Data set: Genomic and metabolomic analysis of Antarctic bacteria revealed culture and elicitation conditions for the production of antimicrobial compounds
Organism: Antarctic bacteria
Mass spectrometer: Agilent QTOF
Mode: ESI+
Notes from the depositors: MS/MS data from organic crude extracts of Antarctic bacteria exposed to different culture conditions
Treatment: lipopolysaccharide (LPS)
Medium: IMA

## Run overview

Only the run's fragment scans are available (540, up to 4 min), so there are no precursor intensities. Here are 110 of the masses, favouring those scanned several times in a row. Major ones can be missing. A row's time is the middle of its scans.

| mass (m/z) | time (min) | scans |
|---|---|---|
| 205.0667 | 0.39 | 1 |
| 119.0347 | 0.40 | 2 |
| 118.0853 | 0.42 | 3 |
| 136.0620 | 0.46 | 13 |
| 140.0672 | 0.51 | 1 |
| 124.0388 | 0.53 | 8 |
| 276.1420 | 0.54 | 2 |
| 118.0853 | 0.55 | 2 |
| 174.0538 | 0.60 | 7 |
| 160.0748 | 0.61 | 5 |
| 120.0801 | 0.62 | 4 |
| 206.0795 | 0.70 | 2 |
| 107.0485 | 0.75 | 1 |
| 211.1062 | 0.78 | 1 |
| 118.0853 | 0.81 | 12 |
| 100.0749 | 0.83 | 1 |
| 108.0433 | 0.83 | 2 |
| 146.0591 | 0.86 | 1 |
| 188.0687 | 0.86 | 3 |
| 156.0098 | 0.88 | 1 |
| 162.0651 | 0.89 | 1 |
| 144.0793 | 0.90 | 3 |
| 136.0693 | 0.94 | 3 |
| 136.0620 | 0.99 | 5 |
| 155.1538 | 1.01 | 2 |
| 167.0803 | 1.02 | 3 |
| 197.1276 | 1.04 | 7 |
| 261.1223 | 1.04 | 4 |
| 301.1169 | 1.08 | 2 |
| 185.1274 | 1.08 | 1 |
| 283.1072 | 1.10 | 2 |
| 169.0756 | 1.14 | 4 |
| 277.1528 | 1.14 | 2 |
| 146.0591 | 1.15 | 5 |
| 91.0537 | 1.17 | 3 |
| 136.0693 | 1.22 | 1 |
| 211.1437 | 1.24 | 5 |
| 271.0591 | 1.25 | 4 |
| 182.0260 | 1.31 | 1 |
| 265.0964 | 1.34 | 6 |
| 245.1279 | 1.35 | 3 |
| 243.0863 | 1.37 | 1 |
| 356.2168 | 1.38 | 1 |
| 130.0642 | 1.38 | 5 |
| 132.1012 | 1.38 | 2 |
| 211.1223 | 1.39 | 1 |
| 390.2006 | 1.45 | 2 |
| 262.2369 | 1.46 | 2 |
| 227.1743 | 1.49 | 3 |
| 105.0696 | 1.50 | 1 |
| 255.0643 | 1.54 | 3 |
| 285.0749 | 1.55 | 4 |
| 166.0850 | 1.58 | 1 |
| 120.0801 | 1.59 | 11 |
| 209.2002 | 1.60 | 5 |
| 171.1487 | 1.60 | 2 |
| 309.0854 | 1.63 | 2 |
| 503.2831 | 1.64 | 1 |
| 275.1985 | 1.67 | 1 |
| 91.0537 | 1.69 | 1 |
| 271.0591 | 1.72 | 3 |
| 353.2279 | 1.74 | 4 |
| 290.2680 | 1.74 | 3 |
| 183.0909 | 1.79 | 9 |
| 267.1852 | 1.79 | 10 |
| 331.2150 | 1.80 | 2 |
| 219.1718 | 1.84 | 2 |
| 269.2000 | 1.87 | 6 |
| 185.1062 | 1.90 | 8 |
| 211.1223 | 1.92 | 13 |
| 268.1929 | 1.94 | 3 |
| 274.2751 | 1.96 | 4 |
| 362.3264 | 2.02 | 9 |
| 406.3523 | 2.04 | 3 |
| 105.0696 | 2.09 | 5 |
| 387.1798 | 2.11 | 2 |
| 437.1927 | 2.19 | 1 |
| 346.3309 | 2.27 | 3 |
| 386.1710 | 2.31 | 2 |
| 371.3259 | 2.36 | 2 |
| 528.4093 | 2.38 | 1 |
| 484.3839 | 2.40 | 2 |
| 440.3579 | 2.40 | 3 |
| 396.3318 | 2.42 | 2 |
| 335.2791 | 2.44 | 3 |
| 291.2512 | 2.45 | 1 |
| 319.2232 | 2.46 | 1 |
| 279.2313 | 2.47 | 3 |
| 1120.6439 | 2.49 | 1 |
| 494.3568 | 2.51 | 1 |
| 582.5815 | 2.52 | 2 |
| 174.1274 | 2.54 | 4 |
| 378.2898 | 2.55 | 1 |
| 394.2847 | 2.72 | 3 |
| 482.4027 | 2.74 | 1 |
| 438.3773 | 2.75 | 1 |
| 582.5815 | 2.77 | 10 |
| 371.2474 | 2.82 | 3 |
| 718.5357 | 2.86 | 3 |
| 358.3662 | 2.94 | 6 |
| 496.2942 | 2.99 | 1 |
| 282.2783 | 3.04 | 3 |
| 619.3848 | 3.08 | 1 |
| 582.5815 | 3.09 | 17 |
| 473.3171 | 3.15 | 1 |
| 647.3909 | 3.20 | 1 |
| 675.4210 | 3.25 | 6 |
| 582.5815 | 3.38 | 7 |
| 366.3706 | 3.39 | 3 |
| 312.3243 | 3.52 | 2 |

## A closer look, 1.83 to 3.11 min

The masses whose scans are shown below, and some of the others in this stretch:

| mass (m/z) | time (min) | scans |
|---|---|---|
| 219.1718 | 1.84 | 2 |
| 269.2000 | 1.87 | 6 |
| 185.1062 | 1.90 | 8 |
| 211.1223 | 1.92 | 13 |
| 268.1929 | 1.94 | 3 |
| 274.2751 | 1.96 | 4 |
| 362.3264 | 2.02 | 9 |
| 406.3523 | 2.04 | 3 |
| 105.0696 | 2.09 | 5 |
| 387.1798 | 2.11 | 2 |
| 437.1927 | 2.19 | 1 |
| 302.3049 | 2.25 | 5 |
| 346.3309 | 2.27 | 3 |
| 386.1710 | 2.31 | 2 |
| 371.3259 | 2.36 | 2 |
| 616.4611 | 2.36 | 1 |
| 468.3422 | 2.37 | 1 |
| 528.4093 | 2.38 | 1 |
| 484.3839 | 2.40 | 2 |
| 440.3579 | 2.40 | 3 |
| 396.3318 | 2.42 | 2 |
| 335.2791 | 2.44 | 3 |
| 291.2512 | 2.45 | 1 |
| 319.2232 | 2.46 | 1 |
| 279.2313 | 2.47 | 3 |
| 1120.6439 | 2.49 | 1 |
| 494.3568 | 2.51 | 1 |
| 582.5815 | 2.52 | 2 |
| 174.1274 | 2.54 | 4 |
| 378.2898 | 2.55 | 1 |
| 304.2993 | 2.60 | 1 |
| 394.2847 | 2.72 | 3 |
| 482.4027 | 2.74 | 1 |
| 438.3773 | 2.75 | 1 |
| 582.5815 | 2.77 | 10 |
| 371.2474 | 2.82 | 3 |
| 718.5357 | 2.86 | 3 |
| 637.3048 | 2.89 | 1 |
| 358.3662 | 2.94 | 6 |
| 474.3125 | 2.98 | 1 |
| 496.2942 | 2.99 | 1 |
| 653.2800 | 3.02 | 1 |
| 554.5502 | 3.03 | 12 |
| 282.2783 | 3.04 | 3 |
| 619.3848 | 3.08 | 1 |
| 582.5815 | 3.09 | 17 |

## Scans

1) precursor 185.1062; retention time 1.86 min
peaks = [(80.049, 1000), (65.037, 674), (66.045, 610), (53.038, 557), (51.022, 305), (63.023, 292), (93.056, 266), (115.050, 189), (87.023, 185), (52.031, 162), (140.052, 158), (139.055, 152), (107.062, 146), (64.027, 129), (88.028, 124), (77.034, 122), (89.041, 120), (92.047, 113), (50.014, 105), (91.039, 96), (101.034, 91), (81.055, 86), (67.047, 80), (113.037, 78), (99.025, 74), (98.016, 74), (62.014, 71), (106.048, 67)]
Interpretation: Ion C12H13N2+, likely [M+H]+ of C12H12N2; structure open. Estimated probability 0.98.
Assigned peaks: 139.055 C11H7+ (loss of CH6N2); 113.037 C9H5+ (loss of C3H8N2); 80.049 C5H6N+ (loss of C7H7N); 65.037 C5H5+ (loss of C7H8N2); 63.023 C5H3+ (loss of C7H10N2); 53.038 C4H5+ (loss of C8H8N2); 51.022 C4H3+ (loss of C8H10N2)

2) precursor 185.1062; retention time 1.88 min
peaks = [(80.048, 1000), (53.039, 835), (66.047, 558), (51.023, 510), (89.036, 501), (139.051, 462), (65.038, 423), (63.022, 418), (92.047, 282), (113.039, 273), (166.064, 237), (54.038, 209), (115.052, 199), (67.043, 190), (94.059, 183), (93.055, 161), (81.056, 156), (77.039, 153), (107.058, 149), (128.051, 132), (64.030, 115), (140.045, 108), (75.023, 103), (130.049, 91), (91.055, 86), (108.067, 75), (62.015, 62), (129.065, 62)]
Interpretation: Ion C12H13N2+, likely [M+H]+ of C12H12N2; structure open. Estimated probability 0.98.
Assigned peaks: 128.051 C9H6N+ (loss of C3H7N); 113.039 C9H5+ (loss of C3H8N2); 91.055 C7H7+ (loss of C5H6N2); 80.048 C5H6N+ (loss of C7H7N); 77.039 C6H5+ (loss of C6H8N2); 65.038 C5H5+ (loss of C7H8N2); 63.022 C5H3+ (loss of C7H10N2); 53.039 C4H5+ (loss of C8H8N2); 51.023 C4H3+ (loss of C8H10N2)

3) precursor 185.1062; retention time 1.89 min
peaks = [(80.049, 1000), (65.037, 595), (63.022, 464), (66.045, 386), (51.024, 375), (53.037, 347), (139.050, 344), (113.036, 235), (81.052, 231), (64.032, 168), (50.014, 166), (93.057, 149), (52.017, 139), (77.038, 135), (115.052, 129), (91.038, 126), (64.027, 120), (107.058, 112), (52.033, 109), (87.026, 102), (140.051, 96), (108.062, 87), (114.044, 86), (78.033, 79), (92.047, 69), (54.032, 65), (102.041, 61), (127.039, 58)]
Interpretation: Ion C12H13N2+, likely [M+H]+ of C12H12N2; structure open. Estimated probability 0.98.
Assigned peaks: 115.052 C9H7+ (loss of C3H6N2); 80.049 C5H6N+ (loss of C7H7N); 78.033 C5H4N+ (loss of C7H9N); 77.038 C6H5+ (loss of C6H8N2); 65.037 C5H5+ (loss of C7H8N2); 63.022 C5H3+ (loss of C7H10N2); 53.037 C4H5+ (loss of C8H8N2); 52.017 C3H2N+ (loss of C9H11N); 51.024 C4H3+ (loss of C8H10N2)

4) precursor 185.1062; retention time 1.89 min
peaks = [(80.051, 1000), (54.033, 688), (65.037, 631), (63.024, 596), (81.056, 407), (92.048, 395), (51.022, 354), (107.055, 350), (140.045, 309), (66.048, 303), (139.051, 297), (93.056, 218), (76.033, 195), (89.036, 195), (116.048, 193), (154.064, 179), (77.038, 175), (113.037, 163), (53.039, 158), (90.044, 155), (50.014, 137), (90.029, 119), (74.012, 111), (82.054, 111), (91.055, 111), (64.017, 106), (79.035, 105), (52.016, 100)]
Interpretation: Ion C12H13N2+, likely [M+H]+ of C12H12N2; structure open. Estimated probability 0.95.
Assigned peaks: 154.064 C11H8N+ (loss of CH5N); 116.048 C8H6N+ (loss of C4H7N); 113.037 C9H5+ (loss of C3H8N2); 92.048 C6H6N+ (loss of C6H7N); 91.055 C7H7+ (loss of C5H6N2); 80.051 C5H6N+ (loss of C7H7N); 77.038 C6H5+ (loss of C6H8N2); 64.017 C4H2N+ (loss of C8H11N); 63.024 C5H3+ (loss of C7H10N2); 54.033 C3H4N+ (loss of C9H9N); 53.039 C4H5+ (loss of C8H8N2); 51.022 C4H3+ (loss of C8H10N2)

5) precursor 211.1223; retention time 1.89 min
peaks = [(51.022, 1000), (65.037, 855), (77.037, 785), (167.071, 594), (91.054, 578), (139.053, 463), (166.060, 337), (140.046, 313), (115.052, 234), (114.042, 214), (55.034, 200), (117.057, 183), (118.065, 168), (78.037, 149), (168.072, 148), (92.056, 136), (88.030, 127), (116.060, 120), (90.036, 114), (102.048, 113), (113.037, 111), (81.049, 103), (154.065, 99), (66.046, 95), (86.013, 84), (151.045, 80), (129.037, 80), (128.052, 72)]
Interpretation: Ion C14H15N2+, likely [M+H]+ of C14H14N2; structure open. Estimated probability 0.87.
Assigned peaks: 154.065 C11H8N+ (loss of C3H7N); 139.053 C11H7+ (loss of C3H8N2); 118.065 C8H8N+ (loss of C6H7N); 113.037 C9H5+ (loss of C5H10N2); 91.054 C7H7+ (loss of C7H8N2); 77.037 C6H5+ (loss of C8H10N2); 65.037 C5H5+ (loss of C9H10N2); 51.022 C4H3+ (loss of C10H12N2)
Ranked candidates for C14H14N2 [M+H]+: N,N-diphenylaziridin-1-amine, c1ccc(N(c2ccccc2)N2CC2)cc1 (7%); 2-ethenyl-1,1-diphenylhydrazine, C=CNN(c1ccccc1)c1ccccc1 (5%); other (88%)

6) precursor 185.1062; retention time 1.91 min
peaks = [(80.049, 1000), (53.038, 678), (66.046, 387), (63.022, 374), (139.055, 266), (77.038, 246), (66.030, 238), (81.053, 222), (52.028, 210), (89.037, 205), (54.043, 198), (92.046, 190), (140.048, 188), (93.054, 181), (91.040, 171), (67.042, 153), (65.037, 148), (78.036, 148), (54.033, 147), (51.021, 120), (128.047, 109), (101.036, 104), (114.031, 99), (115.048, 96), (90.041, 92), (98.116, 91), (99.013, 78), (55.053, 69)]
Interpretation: Ion C12H13N2+, likely [M+H]+ of C12H12N2; structure open. Estimated probability 0.96.
Assigned peaks: 140.048 C10H6N+ (loss of C2H7N); 139.055 C11H7+ (loss of CH6N2); 89.037 C7H5+ (loss of C5H8N2); 80.049 C5H6N+ (loss of C7H7N); 77.038 C6H5+ (loss of C6H8N2); 65.037 C5H5+ (loss of C7H8N2); 63.022 C5H3+ (loss of C7H10N2); 55.053 C4H7+ (loss of C8H6N2); 54.033 C3H4N+ (loss of C9H9N); 53.038 C4H5+ (loss of C8H8N2); 51.021 C4H3+ (loss of C8H10N2)

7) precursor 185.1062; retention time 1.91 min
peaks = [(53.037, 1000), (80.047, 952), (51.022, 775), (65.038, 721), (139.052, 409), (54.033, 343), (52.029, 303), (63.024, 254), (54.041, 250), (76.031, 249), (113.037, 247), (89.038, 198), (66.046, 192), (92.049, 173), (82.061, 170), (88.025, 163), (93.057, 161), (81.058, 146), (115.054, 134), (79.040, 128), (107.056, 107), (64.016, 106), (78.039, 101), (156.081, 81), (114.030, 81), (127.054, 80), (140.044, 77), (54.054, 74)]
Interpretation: Ion C12H13N2+, likely [M+H]+ of C12H12N2; structure open. Estimated probability 0.96.
Assigned peaks: 156.081 C11H10N+ (loss of CH3N); 139.052 C11H7+ (loss of CH6N2); 127.054 C10H7+ (loss of C2H6N2); 115.054 C9H7+ (loss of C3H6N2); 113.037 C9H5+ (loss of C3H8N2); 92.049 C6H6N+ (loss of C6H7N); 89.038 C7H5+ (loss of C5H8N2); 65.038 C5H5+ (loss of C7H8N2); 63.024 C5H3+ (loss of C7H10N2); 54.033 C3H4N+ (loss of C9H9N); 53.037 C4H5+ (loss of C8H8N2); 51.022 C4H3+ (loss of C8H10N2)

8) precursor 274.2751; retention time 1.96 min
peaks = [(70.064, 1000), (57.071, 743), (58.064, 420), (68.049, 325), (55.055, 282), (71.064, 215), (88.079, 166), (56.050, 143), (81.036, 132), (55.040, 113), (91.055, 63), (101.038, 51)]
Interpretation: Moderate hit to Lauryldiethanolamine, CCCCCCCCCCCCN(CCO)CCO; C16H35NO2 as [M+H]+. The formula is firmer than the structure. Chain, branch and double-bond positions are not determined.
Assigned peaks: 70.064 C4H8N+; 68.049 C4H6N+; 58.064 C3H8N+; 57.071 C4H9+; 56.050 C3H6N+; 55.055 C4H7+

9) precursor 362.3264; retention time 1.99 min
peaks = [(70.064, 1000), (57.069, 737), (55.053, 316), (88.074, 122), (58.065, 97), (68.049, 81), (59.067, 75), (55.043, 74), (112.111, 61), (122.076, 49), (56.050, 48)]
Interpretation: Ion C20H44NO4+, likely [M+H]+ of C20H43NO4; structure open. Estimated probability 0.93.
Assigned peaks: 112.111 C7H14N+; 88.074 C4H10NO+; 70.064 C4H8N+; 68.049 C4H6N+; 58.065 C3H8N+; 57.069 C4H9+; 56.050 C3H6N+; 55.053 C4H7+
Ranked candidates for C20H43NO4 [M+H]+: CCCCCCCCCCCCN(CCOCCO)CCOCCO (22%); CCCCCCCCCCCCOCCOCCN(CCO)CCO (in silico) (5%); other (73%)

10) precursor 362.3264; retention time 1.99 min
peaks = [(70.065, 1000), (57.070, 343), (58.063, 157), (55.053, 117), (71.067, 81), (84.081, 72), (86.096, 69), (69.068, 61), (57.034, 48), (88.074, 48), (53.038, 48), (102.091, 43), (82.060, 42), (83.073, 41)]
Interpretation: Ion C20H44NO4+, likely [M+H]+ of C20H43NO4; structure open. Estimated probability 0.91. Likely class: Organonitrogen compounds.
Assigned peaks: 102.091 C5H12NO+; 88.074 C4H10NO+; 86.096 C5H12N+; 84.081 C5H10N+; 70.065 C4H8N+; 69.068 C5H9+; 58.063 C3H8N+; 57.070 C4H9+; 57.034 C3H5O+; 55.053 C4H7+; 53.038 C4H5+
Ranked candidates for C20H43NO4 [M+H]+: CCCCCCCCCCCCN(CCOCCO)CCOCCO (22%); CCCCCCCCCCCCOCCOCCN(CCO)CCO (in silico) (5%); other (73%)

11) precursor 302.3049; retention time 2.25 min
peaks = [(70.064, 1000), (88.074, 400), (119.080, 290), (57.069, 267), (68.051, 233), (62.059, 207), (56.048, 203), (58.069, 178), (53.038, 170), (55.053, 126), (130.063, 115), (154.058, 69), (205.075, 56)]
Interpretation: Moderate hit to 2,2'-(Tetradecylimino)diethanol, CCCCCCCCCCCCCCN(CCO)CCO; C18H39NO2 as [M+H]+. The formula is firmer than the structure. Chain isomers are possible.
Assigned peaks: 88.074 C4H10NO+; 70.064 C4H8N+; 62.059 C2H8NO+; 57.069 C4H9+; 56.048 C3H6N+; 55.053 C4H7+

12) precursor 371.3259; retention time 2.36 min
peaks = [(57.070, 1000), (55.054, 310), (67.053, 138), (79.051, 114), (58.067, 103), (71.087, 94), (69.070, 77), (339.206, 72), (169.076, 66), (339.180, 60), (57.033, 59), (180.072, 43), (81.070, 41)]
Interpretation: Composition C21H43N2O3+; not identified further. Estimated probability 0.99.
Assigned peaks: 81.070 C6H9+; 71.087 C5H11+; 69.070 C5H9+; 67.053 C5H7+; 57.070 C4H9+; 57.033 C3H5O+; 55.054 C4H7+

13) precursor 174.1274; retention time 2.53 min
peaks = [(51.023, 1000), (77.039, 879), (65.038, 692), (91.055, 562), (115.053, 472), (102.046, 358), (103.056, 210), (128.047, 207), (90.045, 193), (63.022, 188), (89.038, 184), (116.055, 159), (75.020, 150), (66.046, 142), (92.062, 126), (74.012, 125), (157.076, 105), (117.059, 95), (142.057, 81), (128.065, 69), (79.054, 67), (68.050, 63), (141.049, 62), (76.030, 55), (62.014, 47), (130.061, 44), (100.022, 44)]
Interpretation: Composition C12H16N+; not identified further. Estimated probability 1.00.
Assigned peaks: 115.053 C9H7+ (loss of C3H9N); 103.056 C8H7+ (loss of C4H9N); 91.055 C7H7+ (loss of C5H9N); 89.038 C7H5+ (loss of C5H11N); 79.054 C6H7+ (loss of C6H9N); 77.039 C6H5+ (loss of C6H11N); 68.050 C4H6N+ (loss of C8H10); 65.038 C5H5+ (loss of C7H11N); 63.022 C5H3+ (loss of C7H13N); 51.023 C4H3+ (loss of C8H13N)

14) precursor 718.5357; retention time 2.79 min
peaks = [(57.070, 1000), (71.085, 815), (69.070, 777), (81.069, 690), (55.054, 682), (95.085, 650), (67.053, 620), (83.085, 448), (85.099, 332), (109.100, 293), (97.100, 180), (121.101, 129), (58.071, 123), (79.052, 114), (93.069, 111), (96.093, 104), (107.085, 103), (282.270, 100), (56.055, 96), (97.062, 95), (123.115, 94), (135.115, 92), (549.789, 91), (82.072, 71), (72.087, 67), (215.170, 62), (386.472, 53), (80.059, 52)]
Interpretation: Composition C39H77NO8P+; not identified further. Estimated probability 0.99.
Assigned peaks: 135.115 C10H15+; 123.115 C9H15+; 121.101 C9H13+; 109.100 C8H13+; 107.085 C8H11+; 97.100 C7H13+; 95.085 C7H11+; 93.069 C7H9+; 83.085 C6H11+; 81.069 C6H9+; 79.052 C6H7+; 71.085 C5H11+; 69.070 C5H9+; 67.053 C5H7+; 57.070 C4H9+; 55.054 C4H7+

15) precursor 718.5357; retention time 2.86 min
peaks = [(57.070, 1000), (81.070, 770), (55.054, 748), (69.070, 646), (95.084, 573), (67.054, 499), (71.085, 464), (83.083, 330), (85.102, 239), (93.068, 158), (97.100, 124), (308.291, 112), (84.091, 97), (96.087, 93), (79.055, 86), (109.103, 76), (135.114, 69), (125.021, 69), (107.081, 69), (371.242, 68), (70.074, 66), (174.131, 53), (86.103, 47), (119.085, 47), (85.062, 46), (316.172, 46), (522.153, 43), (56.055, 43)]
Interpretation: Lipid PE 34:1 (C39H76NO8P, [M+H]+); chains and positions are not fixed. Estimated probability 0.92.
Assigned peaks: 308.291 C20H38NO+; 119.085 C9H11+; 97.100 C7H13+; 95.084 C7H11+; 85.102 C6H13+; 81.070 C6H9+; 79.055 C6H7+; 71.085 C5H11+; 69.070 C5H9+; 67.054 C5H7+; 57.070 C4H9+; 55.054 C4H7+

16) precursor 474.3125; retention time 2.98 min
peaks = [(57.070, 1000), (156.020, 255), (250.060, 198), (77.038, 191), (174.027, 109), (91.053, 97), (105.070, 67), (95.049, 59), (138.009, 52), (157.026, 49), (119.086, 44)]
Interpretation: Tentative composition C28H45NO3P+. Estimated probability 0.79.
Assigned peaks: 250.060 C12H13NO3P+; 119.086 C9H11+; 105.070 C8H9+; 91.053 C7H7+; 77.038 C6H5+; 57.070 C4H9+
Ranked candidates for C28H44NO3P [M+H]+: CC(C)(C)c1ccc(OP(N)(=O)Oc2ccc(C(C)(C)C)cc2C(C)(C)C)c(C(C)(C)C)c1 (in silico) (15%); other (85%)

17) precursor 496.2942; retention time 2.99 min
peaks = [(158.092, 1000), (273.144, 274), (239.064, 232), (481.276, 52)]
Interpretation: Tentative composition C28H44NNaO3P+. This ion alone may not settle the call. Estimated probability 0.78.
Assigned peaks: 158.092 C9H13NNa+

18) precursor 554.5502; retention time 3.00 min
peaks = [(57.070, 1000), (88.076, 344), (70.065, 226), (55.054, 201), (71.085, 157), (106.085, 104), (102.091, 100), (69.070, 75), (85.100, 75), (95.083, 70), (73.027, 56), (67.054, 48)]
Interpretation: Tentative composition C35H72NO3+. Estimated probability 0.88.
Assigned peaks: 85.100 C6H13+; 73.027 C3H5O2+; 71.085 C5H11+; 69.070 C5H9+; 67.054 C5H7+; 57.070 C4H9+; 55.054 C4H7+

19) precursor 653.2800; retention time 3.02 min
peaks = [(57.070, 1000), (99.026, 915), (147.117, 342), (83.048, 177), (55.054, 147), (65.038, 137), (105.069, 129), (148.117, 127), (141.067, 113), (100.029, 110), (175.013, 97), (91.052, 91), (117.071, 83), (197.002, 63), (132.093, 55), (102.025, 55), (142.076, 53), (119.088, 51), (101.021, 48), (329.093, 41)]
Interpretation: Tentative composition C26H45N4O15+. The call may need more than this one scan. Estimated probability 0.56.
Assigned peaks: 197.002 C3H5N2O8+; 147.117 C11H15+; 141.067 C6H9N2O2+; 117.071 C9H9+; 105.069 C8H9+; 91.052 C7H7+; 83.048 C5H7O+; 65.038 C5H5+; 57.070 C4H9+; 55.054 C4H7+
Ranked candidates for C26H44N4O15 [M+H]+: CC(=O)NC1C(OC(C)C(N)C(=O)NC(C)C(=O)N2CCCC2C(=O)O)OC(CO)C(O)C1OC1OC(CO)C(O)C(O)C1O (in silico) (10%); other (90%)

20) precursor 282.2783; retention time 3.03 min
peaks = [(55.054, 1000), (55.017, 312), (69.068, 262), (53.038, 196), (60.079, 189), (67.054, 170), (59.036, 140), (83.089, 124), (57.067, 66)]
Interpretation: Composition C18H36NO+; not identified further. May be an in-source fragment. Estimated probability 1.00.
Assigned peaks: 69.068 C5H9+; 67.054 C5H7+; 55.054 C4H7+; 55.017 C3H3O+; 53.038 C4H5+

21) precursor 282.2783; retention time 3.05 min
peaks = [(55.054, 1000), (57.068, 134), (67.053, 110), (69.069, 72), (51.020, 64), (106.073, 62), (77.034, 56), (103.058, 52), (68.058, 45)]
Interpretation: Composition C18H36NO+; not identified further. May be an in-source fragment. Estimated probability 1.00.
Assigned peaks: 69.069 C5H9+; 67.053 C5H7+; 57.068 C4H9+; 55.054 C4H7+

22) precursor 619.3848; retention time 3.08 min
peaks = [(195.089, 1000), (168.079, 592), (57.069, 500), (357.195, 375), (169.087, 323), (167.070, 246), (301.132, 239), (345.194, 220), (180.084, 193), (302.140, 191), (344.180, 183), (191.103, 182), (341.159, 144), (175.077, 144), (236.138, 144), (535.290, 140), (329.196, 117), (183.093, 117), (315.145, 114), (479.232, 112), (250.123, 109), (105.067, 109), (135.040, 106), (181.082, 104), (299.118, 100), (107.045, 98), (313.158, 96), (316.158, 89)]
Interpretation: Ion C41H51N2O3+, likely [M+H]+ of C41H50N2O3; structure open. Estimated probability 0.73.
Assigned peaks: 535.290 C35H39N2O3+ (loss of C6H12); 479.232 C31H31N2O3+ (loss of C10H20); 357.195 C24H25N2O+; 345.194 C23H25N2O+; 315.145 C21H19N2O+; 313.158 C23H21O+; 301.132 C20H17N2O+; 299.118 C20H15N2O+; 250.123 C17H16NO+; 168.079 C12H10N+; 167.070 C9H11O3+; 107.045 C2H7N2O3+; 105.067 C3H9N2O2+; 57.069 C4H9+

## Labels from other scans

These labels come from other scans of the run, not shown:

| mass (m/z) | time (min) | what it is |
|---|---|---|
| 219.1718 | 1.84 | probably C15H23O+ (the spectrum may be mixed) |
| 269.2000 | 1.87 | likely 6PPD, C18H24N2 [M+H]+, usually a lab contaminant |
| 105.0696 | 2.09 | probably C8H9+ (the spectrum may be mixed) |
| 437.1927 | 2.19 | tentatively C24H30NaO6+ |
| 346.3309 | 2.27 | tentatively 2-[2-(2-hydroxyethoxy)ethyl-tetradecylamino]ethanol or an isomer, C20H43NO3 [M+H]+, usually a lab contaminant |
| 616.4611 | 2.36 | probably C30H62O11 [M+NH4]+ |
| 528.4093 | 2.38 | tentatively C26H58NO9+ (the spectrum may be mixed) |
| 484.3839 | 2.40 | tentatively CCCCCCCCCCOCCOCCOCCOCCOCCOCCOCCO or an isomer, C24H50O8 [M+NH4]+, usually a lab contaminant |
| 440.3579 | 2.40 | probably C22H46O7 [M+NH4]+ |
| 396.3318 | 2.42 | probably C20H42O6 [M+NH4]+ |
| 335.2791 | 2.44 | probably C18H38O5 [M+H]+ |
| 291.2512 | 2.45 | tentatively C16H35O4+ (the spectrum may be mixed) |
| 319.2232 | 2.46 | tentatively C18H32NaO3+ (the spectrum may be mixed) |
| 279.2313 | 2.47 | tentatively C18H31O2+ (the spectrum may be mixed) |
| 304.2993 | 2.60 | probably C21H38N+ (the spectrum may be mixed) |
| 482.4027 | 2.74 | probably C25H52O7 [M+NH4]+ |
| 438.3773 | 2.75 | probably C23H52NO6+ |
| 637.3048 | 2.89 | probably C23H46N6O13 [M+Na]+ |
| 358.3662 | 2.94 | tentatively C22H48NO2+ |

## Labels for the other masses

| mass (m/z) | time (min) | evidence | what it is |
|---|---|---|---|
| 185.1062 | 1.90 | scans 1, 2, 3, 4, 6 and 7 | probably C12H12N2 [M+H]+ |
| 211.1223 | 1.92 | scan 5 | probably C14H14N2 [M+H]+ |
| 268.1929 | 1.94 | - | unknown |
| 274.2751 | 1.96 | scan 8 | tentatively Lauryldiethanolamine or an isomer, C16H35NO2 [M+H]+, usually a lab contaminant |
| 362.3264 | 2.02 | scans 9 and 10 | probably C20H43NO4 [M+H]+ |
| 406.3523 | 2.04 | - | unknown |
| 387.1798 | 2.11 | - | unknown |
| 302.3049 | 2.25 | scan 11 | tentatively 2,2'-(Tetradecylimino)diethanol or an isomer, C18H39NO2 [M+H]+, usually a lab contaminant |
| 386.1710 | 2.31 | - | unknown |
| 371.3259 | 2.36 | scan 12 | C21H43N2O3+ |
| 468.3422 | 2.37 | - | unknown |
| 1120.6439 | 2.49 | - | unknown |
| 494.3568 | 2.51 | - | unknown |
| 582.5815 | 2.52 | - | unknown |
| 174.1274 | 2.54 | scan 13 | C12H16N+ |
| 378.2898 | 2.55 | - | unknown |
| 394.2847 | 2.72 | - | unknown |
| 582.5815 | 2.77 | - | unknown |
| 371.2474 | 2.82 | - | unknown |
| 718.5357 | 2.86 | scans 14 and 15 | PE 34:1, C39H76NO8P [M+H]+ |
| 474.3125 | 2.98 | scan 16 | tentatively C28H45NO3P+ |
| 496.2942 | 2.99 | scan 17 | tentatively C28H44NNaO3P+ |
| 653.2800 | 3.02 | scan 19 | tentatively C26H45N4O15+ |
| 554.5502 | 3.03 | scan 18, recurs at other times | tentatively C35H72NO3+ (perhaps background, or a peak's tail) |
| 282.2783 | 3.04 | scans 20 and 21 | C18H36NO+ |
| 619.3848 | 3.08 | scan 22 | probably C41H50N2O3 [M+H]+ |
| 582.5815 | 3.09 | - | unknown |